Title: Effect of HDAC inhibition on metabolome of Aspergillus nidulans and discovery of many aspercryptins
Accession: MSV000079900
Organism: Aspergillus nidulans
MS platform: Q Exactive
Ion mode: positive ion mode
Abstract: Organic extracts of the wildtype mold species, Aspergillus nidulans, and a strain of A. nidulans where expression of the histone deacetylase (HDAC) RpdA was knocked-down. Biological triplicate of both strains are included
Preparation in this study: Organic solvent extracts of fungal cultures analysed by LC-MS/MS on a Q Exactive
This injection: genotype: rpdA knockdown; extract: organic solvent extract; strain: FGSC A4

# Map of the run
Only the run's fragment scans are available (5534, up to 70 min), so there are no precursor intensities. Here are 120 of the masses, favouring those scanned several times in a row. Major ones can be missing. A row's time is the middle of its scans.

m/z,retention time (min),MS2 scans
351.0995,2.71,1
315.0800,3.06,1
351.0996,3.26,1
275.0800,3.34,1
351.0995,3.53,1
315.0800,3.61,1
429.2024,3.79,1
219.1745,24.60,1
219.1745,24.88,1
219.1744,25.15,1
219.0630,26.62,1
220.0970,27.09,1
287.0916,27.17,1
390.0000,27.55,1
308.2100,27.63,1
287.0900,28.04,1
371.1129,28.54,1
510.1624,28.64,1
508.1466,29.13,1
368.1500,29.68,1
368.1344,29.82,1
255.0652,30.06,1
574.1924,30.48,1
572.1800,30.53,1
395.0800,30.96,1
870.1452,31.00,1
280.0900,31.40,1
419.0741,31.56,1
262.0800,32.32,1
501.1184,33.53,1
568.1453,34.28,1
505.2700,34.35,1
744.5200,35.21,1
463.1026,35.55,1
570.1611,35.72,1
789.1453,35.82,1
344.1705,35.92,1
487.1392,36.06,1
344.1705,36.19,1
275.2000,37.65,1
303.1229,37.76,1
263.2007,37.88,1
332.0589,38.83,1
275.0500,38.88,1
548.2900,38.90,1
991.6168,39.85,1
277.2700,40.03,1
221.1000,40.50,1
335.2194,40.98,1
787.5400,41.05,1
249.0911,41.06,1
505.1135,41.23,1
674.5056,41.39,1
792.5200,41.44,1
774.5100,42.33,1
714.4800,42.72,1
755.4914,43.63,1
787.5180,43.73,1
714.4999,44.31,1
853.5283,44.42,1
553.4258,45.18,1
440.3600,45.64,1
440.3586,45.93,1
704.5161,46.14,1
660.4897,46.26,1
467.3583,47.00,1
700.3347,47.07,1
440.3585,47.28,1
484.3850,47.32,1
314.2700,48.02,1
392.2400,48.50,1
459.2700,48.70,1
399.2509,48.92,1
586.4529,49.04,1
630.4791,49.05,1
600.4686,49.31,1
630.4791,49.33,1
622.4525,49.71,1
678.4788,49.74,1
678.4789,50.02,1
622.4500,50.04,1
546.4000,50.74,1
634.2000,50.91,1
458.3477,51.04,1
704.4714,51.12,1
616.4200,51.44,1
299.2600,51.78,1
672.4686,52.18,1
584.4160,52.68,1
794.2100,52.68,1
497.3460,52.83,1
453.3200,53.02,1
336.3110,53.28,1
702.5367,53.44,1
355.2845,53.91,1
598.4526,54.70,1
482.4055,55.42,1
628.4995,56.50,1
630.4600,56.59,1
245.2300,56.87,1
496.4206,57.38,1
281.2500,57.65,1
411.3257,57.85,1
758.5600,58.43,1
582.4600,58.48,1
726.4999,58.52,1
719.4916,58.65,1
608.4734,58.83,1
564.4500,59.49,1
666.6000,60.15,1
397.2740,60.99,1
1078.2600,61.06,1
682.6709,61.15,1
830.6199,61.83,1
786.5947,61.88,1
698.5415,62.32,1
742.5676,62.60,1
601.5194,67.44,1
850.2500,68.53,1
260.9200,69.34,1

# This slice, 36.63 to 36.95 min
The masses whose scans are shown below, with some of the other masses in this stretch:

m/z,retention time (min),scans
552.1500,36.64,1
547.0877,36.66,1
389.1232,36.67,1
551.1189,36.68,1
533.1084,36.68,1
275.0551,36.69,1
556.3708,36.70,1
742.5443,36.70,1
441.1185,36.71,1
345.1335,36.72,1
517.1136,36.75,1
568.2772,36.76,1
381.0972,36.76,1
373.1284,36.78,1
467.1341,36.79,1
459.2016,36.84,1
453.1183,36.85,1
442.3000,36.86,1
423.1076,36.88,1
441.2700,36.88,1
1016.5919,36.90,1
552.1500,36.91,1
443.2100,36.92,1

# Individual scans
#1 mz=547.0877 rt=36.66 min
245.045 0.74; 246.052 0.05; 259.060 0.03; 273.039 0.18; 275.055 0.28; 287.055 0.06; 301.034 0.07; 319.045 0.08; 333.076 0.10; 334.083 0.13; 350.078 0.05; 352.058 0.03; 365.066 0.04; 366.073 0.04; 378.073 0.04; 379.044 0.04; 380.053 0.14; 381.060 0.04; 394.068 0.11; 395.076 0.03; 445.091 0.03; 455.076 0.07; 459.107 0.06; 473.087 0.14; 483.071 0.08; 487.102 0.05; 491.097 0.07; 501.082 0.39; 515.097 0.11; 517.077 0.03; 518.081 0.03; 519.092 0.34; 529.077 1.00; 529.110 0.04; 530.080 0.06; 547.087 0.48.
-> Ion formula C28H19O12+; adduct and structure open.
Annotated peaks: 245.045 = C13H9O5+; 273.039 = C14H9O6+; 275.055 = C14H11O6+; 287.055 = C15H11O6+; 301.034 = C15H9O7+; 319.045 = C15H11O8+; 333.076 = C20H13O5+; 334.083 = C20H14O5+•; 380.053 = C20H12O8+•; 394.068 = C21H14O8+•; 455.076 = C26H15O8+ (C2H4O4 lost); 459.107 = C26H19O8+ (C2O4 lost); 473.087 = C26H17O9+ (C2H2O3 lost); 483.071 = C27H15O9+ (CH2O2 + H2O lost); 491.097 = C26H19O10+ (C2O2 lost); 501.082 = C27H17O10+ (CH2O2 lost); 519.092 = C27H19O11+ (CO lost); 529.077 = C28H17O11+ (H2O lost); 547.087 = C28H19O12+ (precursor)

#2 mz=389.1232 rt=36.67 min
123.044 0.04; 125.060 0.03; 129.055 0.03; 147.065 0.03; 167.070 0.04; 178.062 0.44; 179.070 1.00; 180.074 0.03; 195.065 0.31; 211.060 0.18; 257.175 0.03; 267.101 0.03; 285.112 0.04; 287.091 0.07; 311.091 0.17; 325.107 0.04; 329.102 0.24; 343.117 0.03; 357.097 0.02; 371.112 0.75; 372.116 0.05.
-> Ion formula C20H21O8+; adduct and structure open.
Annotated peaks: 178.062 = C10H10O3+•; 179.070 = C10H11O3+; 195.065 = C10H11O4+; 211.060 = C10H11O5+; 287.091 = C16H15O5+; 311.091 = C18H15O5+ (C2H6O3 lost); 325.107 = C19H17O5+ (CH2O2 + H2O lost); 329.102 = C18H17O6+ (C2H4O2 lost); 371.112 = C20H19O7+ (H2O lost)
Ranked candidates for C20H20O8 [M+H]+: 32% Epoxyquinol B, CC1OC2C3=C(C(=O)C4OC4C3O)C1C1C(C)OC=C3C(O)C4OC4C(=O)C321; 68% something else

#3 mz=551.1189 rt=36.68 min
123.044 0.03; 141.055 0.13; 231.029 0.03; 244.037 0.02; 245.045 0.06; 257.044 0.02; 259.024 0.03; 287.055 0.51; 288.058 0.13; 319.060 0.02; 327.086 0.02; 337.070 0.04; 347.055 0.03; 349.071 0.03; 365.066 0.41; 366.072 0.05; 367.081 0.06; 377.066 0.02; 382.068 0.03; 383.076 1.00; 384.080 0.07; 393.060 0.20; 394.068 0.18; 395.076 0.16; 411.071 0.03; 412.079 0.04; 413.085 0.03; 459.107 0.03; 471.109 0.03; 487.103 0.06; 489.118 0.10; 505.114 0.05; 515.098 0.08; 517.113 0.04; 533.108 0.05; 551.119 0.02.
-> Ion formula C28H23O12+; adduct and structure open.
Annotated peaks: 141.055 = C7H9O3+; 245.045 = C13H9O5+; 287.055 = C15H11O6+; 337.070 = C19H13O6+; 365.066 = C20H13O7+; 367.081 = C20H15O7+; 383.076 = C20H15O8+; 393.060 = C21H13O8+; 394.068 = C21H14O8+•; 395.076 = C21H15O8+; 487.103 = C27H19O9+ (CH2O2 + H2O lost); 489.118 = C27H21O9+ (CH2O3 lost); 505.114 = C27H21O10+ (CH2O2 lost); 515.098 = C28H19O10+ (2 H2O lost); 533.108 = C28H21O11+ (H2O lost); 551.119 = C28H23O12+ (precursor)

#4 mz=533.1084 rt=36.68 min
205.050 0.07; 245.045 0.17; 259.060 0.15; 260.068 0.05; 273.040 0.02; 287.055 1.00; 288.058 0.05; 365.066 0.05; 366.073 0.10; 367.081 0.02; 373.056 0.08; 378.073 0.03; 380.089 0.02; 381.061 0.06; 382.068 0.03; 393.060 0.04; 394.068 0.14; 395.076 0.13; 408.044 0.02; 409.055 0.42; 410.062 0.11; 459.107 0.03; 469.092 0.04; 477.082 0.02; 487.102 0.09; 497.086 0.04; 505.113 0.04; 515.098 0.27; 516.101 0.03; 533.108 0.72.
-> Ion C28H21O11+, likely [M+H]+ of C28H20O11; structure open.
Annotated peaks: 205.050 = C11H9O4+; 245.045 = C13H9O5+; 259.060 = C14H11O5+; 287.055 = C15H11O6+; 365.066 = C20H13O7+; 366.073 = C20H14O7+•; 373.056 = C18H13O9+; 381.061 = C20H13O8+; 393.060 = C21H13O8+; 394.068 = C21H14O8+•; 395.076 = C21H15O8+; 409.055 = C21H13O9+; 487.102 = C27H19O9+ (CH2O2 lost); 497.086 = C28H17O9+ (2 H2O lost); 505.113 = C27H21O10+ (CO lost); 515.098 = C28H19O10+ (H2O lost); 533.108 = C28H21O11+ (precursor)
Ranked candidates for C28H20O11 [M+H]+: 17% CC1CC(=O)c2c(cc3c(-c4c(O)cc(O)c5c(O)c6c(=O)cc(CO)oc6cc45)c(O)cc(O)c3c2O)O1; 83% something else

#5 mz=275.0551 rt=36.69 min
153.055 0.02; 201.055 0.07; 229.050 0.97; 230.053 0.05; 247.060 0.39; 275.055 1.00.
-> Ion formula C14H11O6+; adduct and structure open.
Annotated peaks: 201.055 = C12H9O3+ (C2H2O3 lost); 229.050 = C13H9O4+ (CH2O2 lost); 247.060 = C13H11O5+ (CO lost); 275.055 = C14H11O6+ (precursor)

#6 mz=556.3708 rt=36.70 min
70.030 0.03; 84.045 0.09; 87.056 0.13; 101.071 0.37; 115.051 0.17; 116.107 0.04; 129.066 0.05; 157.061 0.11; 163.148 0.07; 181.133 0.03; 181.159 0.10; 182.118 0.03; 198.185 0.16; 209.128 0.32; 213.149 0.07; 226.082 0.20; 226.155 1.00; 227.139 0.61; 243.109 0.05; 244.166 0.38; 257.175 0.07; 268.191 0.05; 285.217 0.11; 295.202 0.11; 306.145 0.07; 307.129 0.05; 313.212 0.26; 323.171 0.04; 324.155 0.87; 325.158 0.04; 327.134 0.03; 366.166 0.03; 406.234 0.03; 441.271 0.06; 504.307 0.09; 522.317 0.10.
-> Ion C27H50N5O7+, likely [M+H]+ of C27H49N5O7; structure open. Likely class: Carboxylic acids and derivatives.
Annotated peaks: 84.045 = C4H6NO+; 87.056 = C3H7N2O+; 101.071 = C4H9N2O+; 115.051 = C4H7N2O2+; 116.107 = C6H14NO+; 129.066 = C5H9N2O2+; 157.061 = C6H9N2O3+; 163.148 = C12H19+; 181.159 = C12H21O+; 198.185 = C12H24NO+; 209.128 = C11H17N2O2+; 213.149 = C12H21O3+; 226.082 = C9H12N3O4+; 226.155 = C11H20N3O2+; 227.139 = C11H19N2O3+; 243.109 = C9H15N4O4+; 244.166 = C11H22N3O3+; 257.175 = C14H25O4+; 268.191 = C15H26NO3+; 285.217 = C15H29N2O3+; 295.202 = C16H27N2O3+; 323.171 = C15H23N4O4+; 324.155 = C15H22N3O5+; 441.271 = C21H37N4O6+
Ranked candidates for C27H49N5O7 [M+H]+: 46% CCCCCCCCCC(O)CC(=O)NC(CC(N)=O)C(=O)NC(CCC(N)=O)C(=O)NC(C=O)CC(C)C; 7% CC(C)CC(C=O)NC(=O)C(CCC(N)=O)NC(=O)C(CC(N)=O)NC(=O)CCCCCCCCCCCO; 5% CCCCCCCCCCC(O)C(=O)NC(CC(N)=O)C(=O)NC(CCC(N)=O)C(=O)NC(C=O)CC(C)C; 42% something else

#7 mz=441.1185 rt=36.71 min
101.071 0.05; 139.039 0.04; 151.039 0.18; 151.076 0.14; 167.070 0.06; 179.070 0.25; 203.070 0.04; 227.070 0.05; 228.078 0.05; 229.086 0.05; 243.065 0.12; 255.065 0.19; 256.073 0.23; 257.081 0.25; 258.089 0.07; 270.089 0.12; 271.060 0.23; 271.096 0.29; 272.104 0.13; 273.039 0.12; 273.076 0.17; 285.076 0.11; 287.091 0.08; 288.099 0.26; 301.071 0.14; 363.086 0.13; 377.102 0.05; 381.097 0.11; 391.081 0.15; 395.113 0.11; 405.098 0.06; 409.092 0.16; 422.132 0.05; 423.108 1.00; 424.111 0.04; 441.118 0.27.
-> Ion formula C23H21O9+; adduct and structure open.
Annotated peaks: 139.039 = C7H7O3+; 151.039 = C8H7O3+; 151.076 = C9H11O2+; 167.070 = C9H11O3+; 179.070 = C10H11O3+; 203.070 = C12H11O3+; 227.070 = C14H11O3+; 229.086 = C14H13O3+; 243.065 = C14H11O4+; 255.065 = C15H11O4+; 256.073 = C15H12O4+•; 257.081 = C15H13O4+; 270.089 = C16H14O4+•; 271.060 = C15H11O5+; 271.096 = C16H15O4+; 272.104 = C16H16O4+•; 273.039 = C14H9O6+; 273.076 = C15H13O5+; 285.076 = C16H13O5+; 287.091 = C16H15O5+; 288.099 = C16H16O5+•; 301.071 = C16H13O6+; 363.086 = C21H15O6+ (C2H6O3 lost); 377.102 = C22H17O6+ (CH2O2 + H2O lost); 381.097 = C21H17O7+ (C2H4O2 lost); 391.081 = C22H15O7+; 395.113 = C22H19O7+ (CH2O2 lost); 405.098 = C23H17O7+ (2 H2O lost); 409.092 = C22H17O8+ (CH4O lost); 423.108 = C23H19O8+ (H2O lost); 441.118 = C23H21O9+ (precursor)

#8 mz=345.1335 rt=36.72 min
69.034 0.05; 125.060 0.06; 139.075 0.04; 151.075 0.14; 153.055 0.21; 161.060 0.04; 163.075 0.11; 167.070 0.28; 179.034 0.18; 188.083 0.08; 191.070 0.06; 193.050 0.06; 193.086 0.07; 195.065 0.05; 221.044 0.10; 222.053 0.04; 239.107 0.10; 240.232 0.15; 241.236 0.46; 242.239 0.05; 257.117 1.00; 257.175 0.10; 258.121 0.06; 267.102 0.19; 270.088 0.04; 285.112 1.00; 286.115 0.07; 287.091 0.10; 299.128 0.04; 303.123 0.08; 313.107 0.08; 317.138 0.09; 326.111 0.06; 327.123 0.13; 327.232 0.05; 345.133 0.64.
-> Ion formula C19H21O6+; adduct and structure open.
Annotated peaks: 69.034 = C4H5O+; 125.060 = C7H9O2+; 151.075 = C9H11O2+; 153.055 = C8H9O3+; 163.075 = C10H11O2+; 167.070 = C9H11O3+; 179.034 = C9H7O4+; 191.070 = C11H11O3+; 193.050 = C10H9O4+; 193.086 = C11H13O3+; 195.065 = C10H11O4+; 221.044 = C11H9O5+; 239.107 = C16H15O2+; 257.117 = C16H17O3+ (C3H4O3 lost); 267.102 = C17H15O3+ (C2H6O3 lost); 285.112 = C17H17O4+ (C2H4O2 lost); 287.091 = C16H15O5+ (C3H6O lost); 299.128 = C18H19O4+ (CH2O2 lost); 303.123 = C17H19O5+ (C2H2O lost); 313.107 = C18H17O5+ (CH4O lost); 317.138 = C18H21O5+ (CO lost); 327.123 = C19H19O5+ (H2O lost); 345.133 = C19H21O6+ (precursor)

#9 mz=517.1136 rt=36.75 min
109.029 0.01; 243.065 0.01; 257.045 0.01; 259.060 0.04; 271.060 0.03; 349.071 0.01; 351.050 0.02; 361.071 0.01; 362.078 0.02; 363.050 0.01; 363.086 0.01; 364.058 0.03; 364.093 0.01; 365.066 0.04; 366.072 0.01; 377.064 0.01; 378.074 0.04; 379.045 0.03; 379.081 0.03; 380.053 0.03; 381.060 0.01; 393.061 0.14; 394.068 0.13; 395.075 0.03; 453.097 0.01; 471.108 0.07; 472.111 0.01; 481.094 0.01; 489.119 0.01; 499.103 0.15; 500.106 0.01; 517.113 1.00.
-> Candidate ion formulas, none certain: C20H25N2O12S+ 0.11. Losses from the precursor: CH2O2 to 471.108.

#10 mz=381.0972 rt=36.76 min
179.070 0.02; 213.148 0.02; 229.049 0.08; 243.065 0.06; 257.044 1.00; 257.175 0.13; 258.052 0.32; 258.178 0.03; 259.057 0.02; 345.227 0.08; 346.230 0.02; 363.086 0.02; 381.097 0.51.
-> Ion C21H17O7+, likely [M+H]+ of C21H16O7; structure open.
Annotated peaks: 229.049 = C13H9O4+; 243.065 = C14H11O4+; 257.044 = C14H9O5+; 258.052 = C14H10O5+•; 381.097 = C21H17O7+ (precursor)

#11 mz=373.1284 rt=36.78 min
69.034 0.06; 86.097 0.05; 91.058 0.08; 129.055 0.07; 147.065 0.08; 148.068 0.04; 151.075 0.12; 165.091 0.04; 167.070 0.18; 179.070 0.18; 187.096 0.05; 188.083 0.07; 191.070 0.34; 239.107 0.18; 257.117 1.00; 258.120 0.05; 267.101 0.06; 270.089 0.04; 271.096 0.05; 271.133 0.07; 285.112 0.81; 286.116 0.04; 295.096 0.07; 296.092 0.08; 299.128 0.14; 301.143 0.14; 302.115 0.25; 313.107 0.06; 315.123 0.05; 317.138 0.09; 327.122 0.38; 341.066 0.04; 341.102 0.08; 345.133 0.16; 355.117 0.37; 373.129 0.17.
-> Ion formula C20H21O7+; adduct and structure open.
Annotated peaks: 69.034 = C4H5O+; 129.055 = C6H9O3+; 147.065 = C6H11O4+; 151.075 = C9H11O2+; 167.070 = C9H11O3+; 179.070 = C10H11O3+; 187.096 = C9H15O4+; 191.070 = C11H11O3+; 239.107 = C16H15O2+; 257.117 = C16H17O3+; 267.101 = C17H15O3+; 271.096 = C16H15O4+; 271.133 = C17H19O3+; 285.112 = C17H17O4+ (C3H4O3 lost); 295.096 = C18H15O4+ (C2H6O3 lost); 299.128 = C18H19O4+ (C2H2O3 lost); 301.143 = C18H21O4+ (C2O3 lost); 302.115 = C17H18O5+•; 313.107 = C18H17O5+ (C2H4O2 lost); 315.123 = C18H19O5+ (C2H2O2 lost); 317.138 = C18H21O5+ (C2O2 lost); 327.122 = C19H19O5+ (CH2O2 lost); 341.102 = C19H17O6+ (CH4O lost); 345.133 = C19H21O6+ (CO lost); 355.117 = C20H19O6+ (H2O lost); 373.129 = C20H21O7+ (precursor)

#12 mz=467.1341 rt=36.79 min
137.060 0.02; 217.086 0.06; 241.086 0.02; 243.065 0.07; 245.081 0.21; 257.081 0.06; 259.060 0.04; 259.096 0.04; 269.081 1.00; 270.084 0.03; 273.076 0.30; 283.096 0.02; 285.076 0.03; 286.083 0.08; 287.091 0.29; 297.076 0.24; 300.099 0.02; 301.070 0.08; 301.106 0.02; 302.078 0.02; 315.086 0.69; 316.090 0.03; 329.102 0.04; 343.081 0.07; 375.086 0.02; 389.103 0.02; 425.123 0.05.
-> Best ion formula, uncertain: C25H23O9+.
Annotated peaks: 217.086 = C13H13O3+; 243.065 = C14H11O4+; 245.081 = C14H13O4+; 257.081 = C15H13O4+; 259.060 = C14H11O5+; 259.096 = C15H15O4+; 269.081 = C16H13O4+; 273.076 = C15H13O5+; 287.091 = C16H15O5+; 297.076 = C17H13O5+; 301.070 = C16H13O6+; 315.086 = C17H15O6+; 343.081 = C18H15O7+; 425.123 = C23H21O8+ (C2H2O lost)

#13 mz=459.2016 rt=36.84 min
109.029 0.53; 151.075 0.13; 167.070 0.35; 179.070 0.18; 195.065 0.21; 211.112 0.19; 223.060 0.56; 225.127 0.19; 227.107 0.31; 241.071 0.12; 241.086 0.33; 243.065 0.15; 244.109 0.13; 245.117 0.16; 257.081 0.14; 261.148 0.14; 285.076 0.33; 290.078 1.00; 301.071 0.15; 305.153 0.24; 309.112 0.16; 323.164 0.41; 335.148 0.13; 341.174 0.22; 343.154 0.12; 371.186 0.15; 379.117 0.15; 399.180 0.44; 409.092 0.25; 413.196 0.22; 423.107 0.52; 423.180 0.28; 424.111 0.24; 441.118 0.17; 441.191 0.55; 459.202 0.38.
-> Ion formula C25H31O8+; adduct and structure open.
Annotated peaks: 109.029 = C6H5O2+; 151.075 = C9H11O2+; 167.070 = C9H11O3+; 179.070 = C10H11O3+; 195.065 = C10H11O4+; 211.112 = C15H15O+; 223.060 = C11H11O5+; 225.127 = C16H17O+; 227.107 = C15H15O2+; 241.071 = C11H13O6+; 241.086 = C15H13O3+; 243.065 = C14H11O4+; 244.109 = C15H16O3+•; 245.117 = C15H17O3+; 257.081 = C15H13O4+; 261.148 = C16H21O3+; 285.076 = C16H13O5+; 290.078 = C15H14O6+•; 301.071 = C16H13O6+; 305.153 = C21H21O2+; 309.112 = C19H17O4+; 323.164 = C21H23O3+; 341.174 = C21H25O4+; 343.154 = C20H23O5+; 371.186 = C22H27O5+ (C3H4O3 lost); 399.180 = C23H27O6+ (C2H4O2 lost); 413.196 = C24H29O6+ (CH2O2 lost); 423.180 = C25H27O6+ (2 H2O lost); 441.191 = C25H29O7+ (H2O lost); 459.202 = C25H31O8+ (precursor)

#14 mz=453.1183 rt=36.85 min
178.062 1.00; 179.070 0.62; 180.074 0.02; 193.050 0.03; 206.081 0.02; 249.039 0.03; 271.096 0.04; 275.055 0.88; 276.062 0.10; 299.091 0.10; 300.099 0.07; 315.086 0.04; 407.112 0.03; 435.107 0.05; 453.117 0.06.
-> Ion formula C24H21O9+; adduct and structure open.
Annotated peaks: 178.062 = C10H10O3+•; 179.070 = C10H11O3+; 275.055 = C14H11O6+; 299.091 = C17H15O5+; 435.107 = C24H19O8+ (H2O lost); 453.117 = C24H21O9+ (precursor)

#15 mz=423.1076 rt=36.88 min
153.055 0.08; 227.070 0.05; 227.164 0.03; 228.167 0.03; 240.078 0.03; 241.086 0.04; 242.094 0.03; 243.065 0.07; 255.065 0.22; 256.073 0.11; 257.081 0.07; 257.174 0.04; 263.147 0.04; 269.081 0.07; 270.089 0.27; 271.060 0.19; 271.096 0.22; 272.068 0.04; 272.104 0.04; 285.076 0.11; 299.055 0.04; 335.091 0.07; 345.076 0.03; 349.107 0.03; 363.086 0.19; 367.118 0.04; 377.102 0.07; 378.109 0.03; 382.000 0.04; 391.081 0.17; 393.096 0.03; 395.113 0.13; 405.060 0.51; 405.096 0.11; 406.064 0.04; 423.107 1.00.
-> Ion formula C23H19O8+; adduct and structure open.
Annotated peaks: 153.055 = C8H9O3+; 227.070 = C14H11O3+; 241.086 = C15H13O3+; 243.065 = C14H11O4+; 255.065 = C15H11O4+; 256.073 = C15H12O4+•; 257.081 = C15H13O4+; 269.081 = C16H13O4+; 270.089 = C16H14O4+•; 271.060 = C15H11O5+; 271.096 = C16H15O4+; 285.076 = C16H13O5+; 299.055 = C16H11O6+; 335.091 = C20H15O5+ (C3H4O3 lost); 345.076 = C21H13O5+ (C2H6O3 lost); 349.107 = C21H17O5+ (C2H2O3 lost); 363.086 = C21H15O6+ (C2H4O2 lost); 367.118 = C21H19O6+ (C2O2 lost); 377.102 = C22H17O6+ (CH2O2 lost); 391.081 = C22H15O7+ (CH4O lost); 393.096 = C22H17O7+ (CH2O lost); 395.113 = C22H19O7+ (CO lost); 423.107 = C23H19O8+ (precursor)

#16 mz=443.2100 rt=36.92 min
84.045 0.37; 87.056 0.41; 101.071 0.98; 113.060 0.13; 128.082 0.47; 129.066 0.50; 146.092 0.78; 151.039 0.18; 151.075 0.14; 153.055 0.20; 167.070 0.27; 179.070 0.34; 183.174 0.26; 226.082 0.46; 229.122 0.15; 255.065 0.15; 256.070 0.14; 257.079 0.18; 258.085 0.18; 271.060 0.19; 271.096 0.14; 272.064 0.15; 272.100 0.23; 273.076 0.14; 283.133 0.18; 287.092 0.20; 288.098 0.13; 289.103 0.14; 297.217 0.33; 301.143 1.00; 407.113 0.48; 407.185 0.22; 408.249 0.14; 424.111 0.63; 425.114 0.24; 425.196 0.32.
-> Small ions: 146.092 C5H12N3O2+, 129.066 C5H9N2O2+, 128.082 C5H10N3O+, 113.060 C6H9O2+, 101.071 C4H9N2O+, 87.056 C3H7N2O+, 84.045 C4H6NO+. Commonly read as 84.045 (glutamate or glutamine fragment), though other structures fit.

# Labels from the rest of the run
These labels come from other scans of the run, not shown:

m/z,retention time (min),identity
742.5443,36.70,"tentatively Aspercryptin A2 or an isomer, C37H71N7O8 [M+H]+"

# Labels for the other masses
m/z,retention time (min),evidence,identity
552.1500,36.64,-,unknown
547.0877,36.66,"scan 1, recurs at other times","C28H19O12+ (perhaps background, or a peak's tail)"
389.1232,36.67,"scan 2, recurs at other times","C20H21O8+ (perhaps background, or a peak's tail)"
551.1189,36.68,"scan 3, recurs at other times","C28H23O12+ (perhaps background, or a peak's tail)"
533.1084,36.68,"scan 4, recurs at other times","probably C28H20O11 [M+H]+ (perhaps background, or a peak's tail)"
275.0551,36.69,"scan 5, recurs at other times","C14H11O6+ (perhaps background, or a peak's tail)"
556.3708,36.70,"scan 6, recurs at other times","probably C27H49N5O7 [M+H]+ (perhaps background, or a peak's tail)"
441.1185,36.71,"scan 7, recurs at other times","C23H21O9+ (perhaps background, or a peak's tail)"
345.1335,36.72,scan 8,C19H21O6+
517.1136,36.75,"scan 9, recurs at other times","unknown (perhaps background, or a peak's tail)"
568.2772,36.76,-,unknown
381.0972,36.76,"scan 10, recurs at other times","probably C21H16O7 [M+H]+ (perhaps background, or a peak's tail)"
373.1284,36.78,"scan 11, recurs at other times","C20H21O7+ (perhaps background, or a peak's tail)"
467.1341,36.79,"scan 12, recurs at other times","tentatively C25H23O9+ (perhaps background, or a peak's tail)"
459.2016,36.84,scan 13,C25H31O8+
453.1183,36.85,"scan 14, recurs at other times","C24H21O9+ (perhaps background, or a peak's tail)"
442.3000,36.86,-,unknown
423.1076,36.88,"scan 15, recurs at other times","C23H19O8+ (perhaps background, or a peak's tail)"
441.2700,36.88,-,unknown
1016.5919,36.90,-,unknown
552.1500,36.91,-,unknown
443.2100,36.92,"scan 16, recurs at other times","unknown (perhaps background, or a peak's tail)"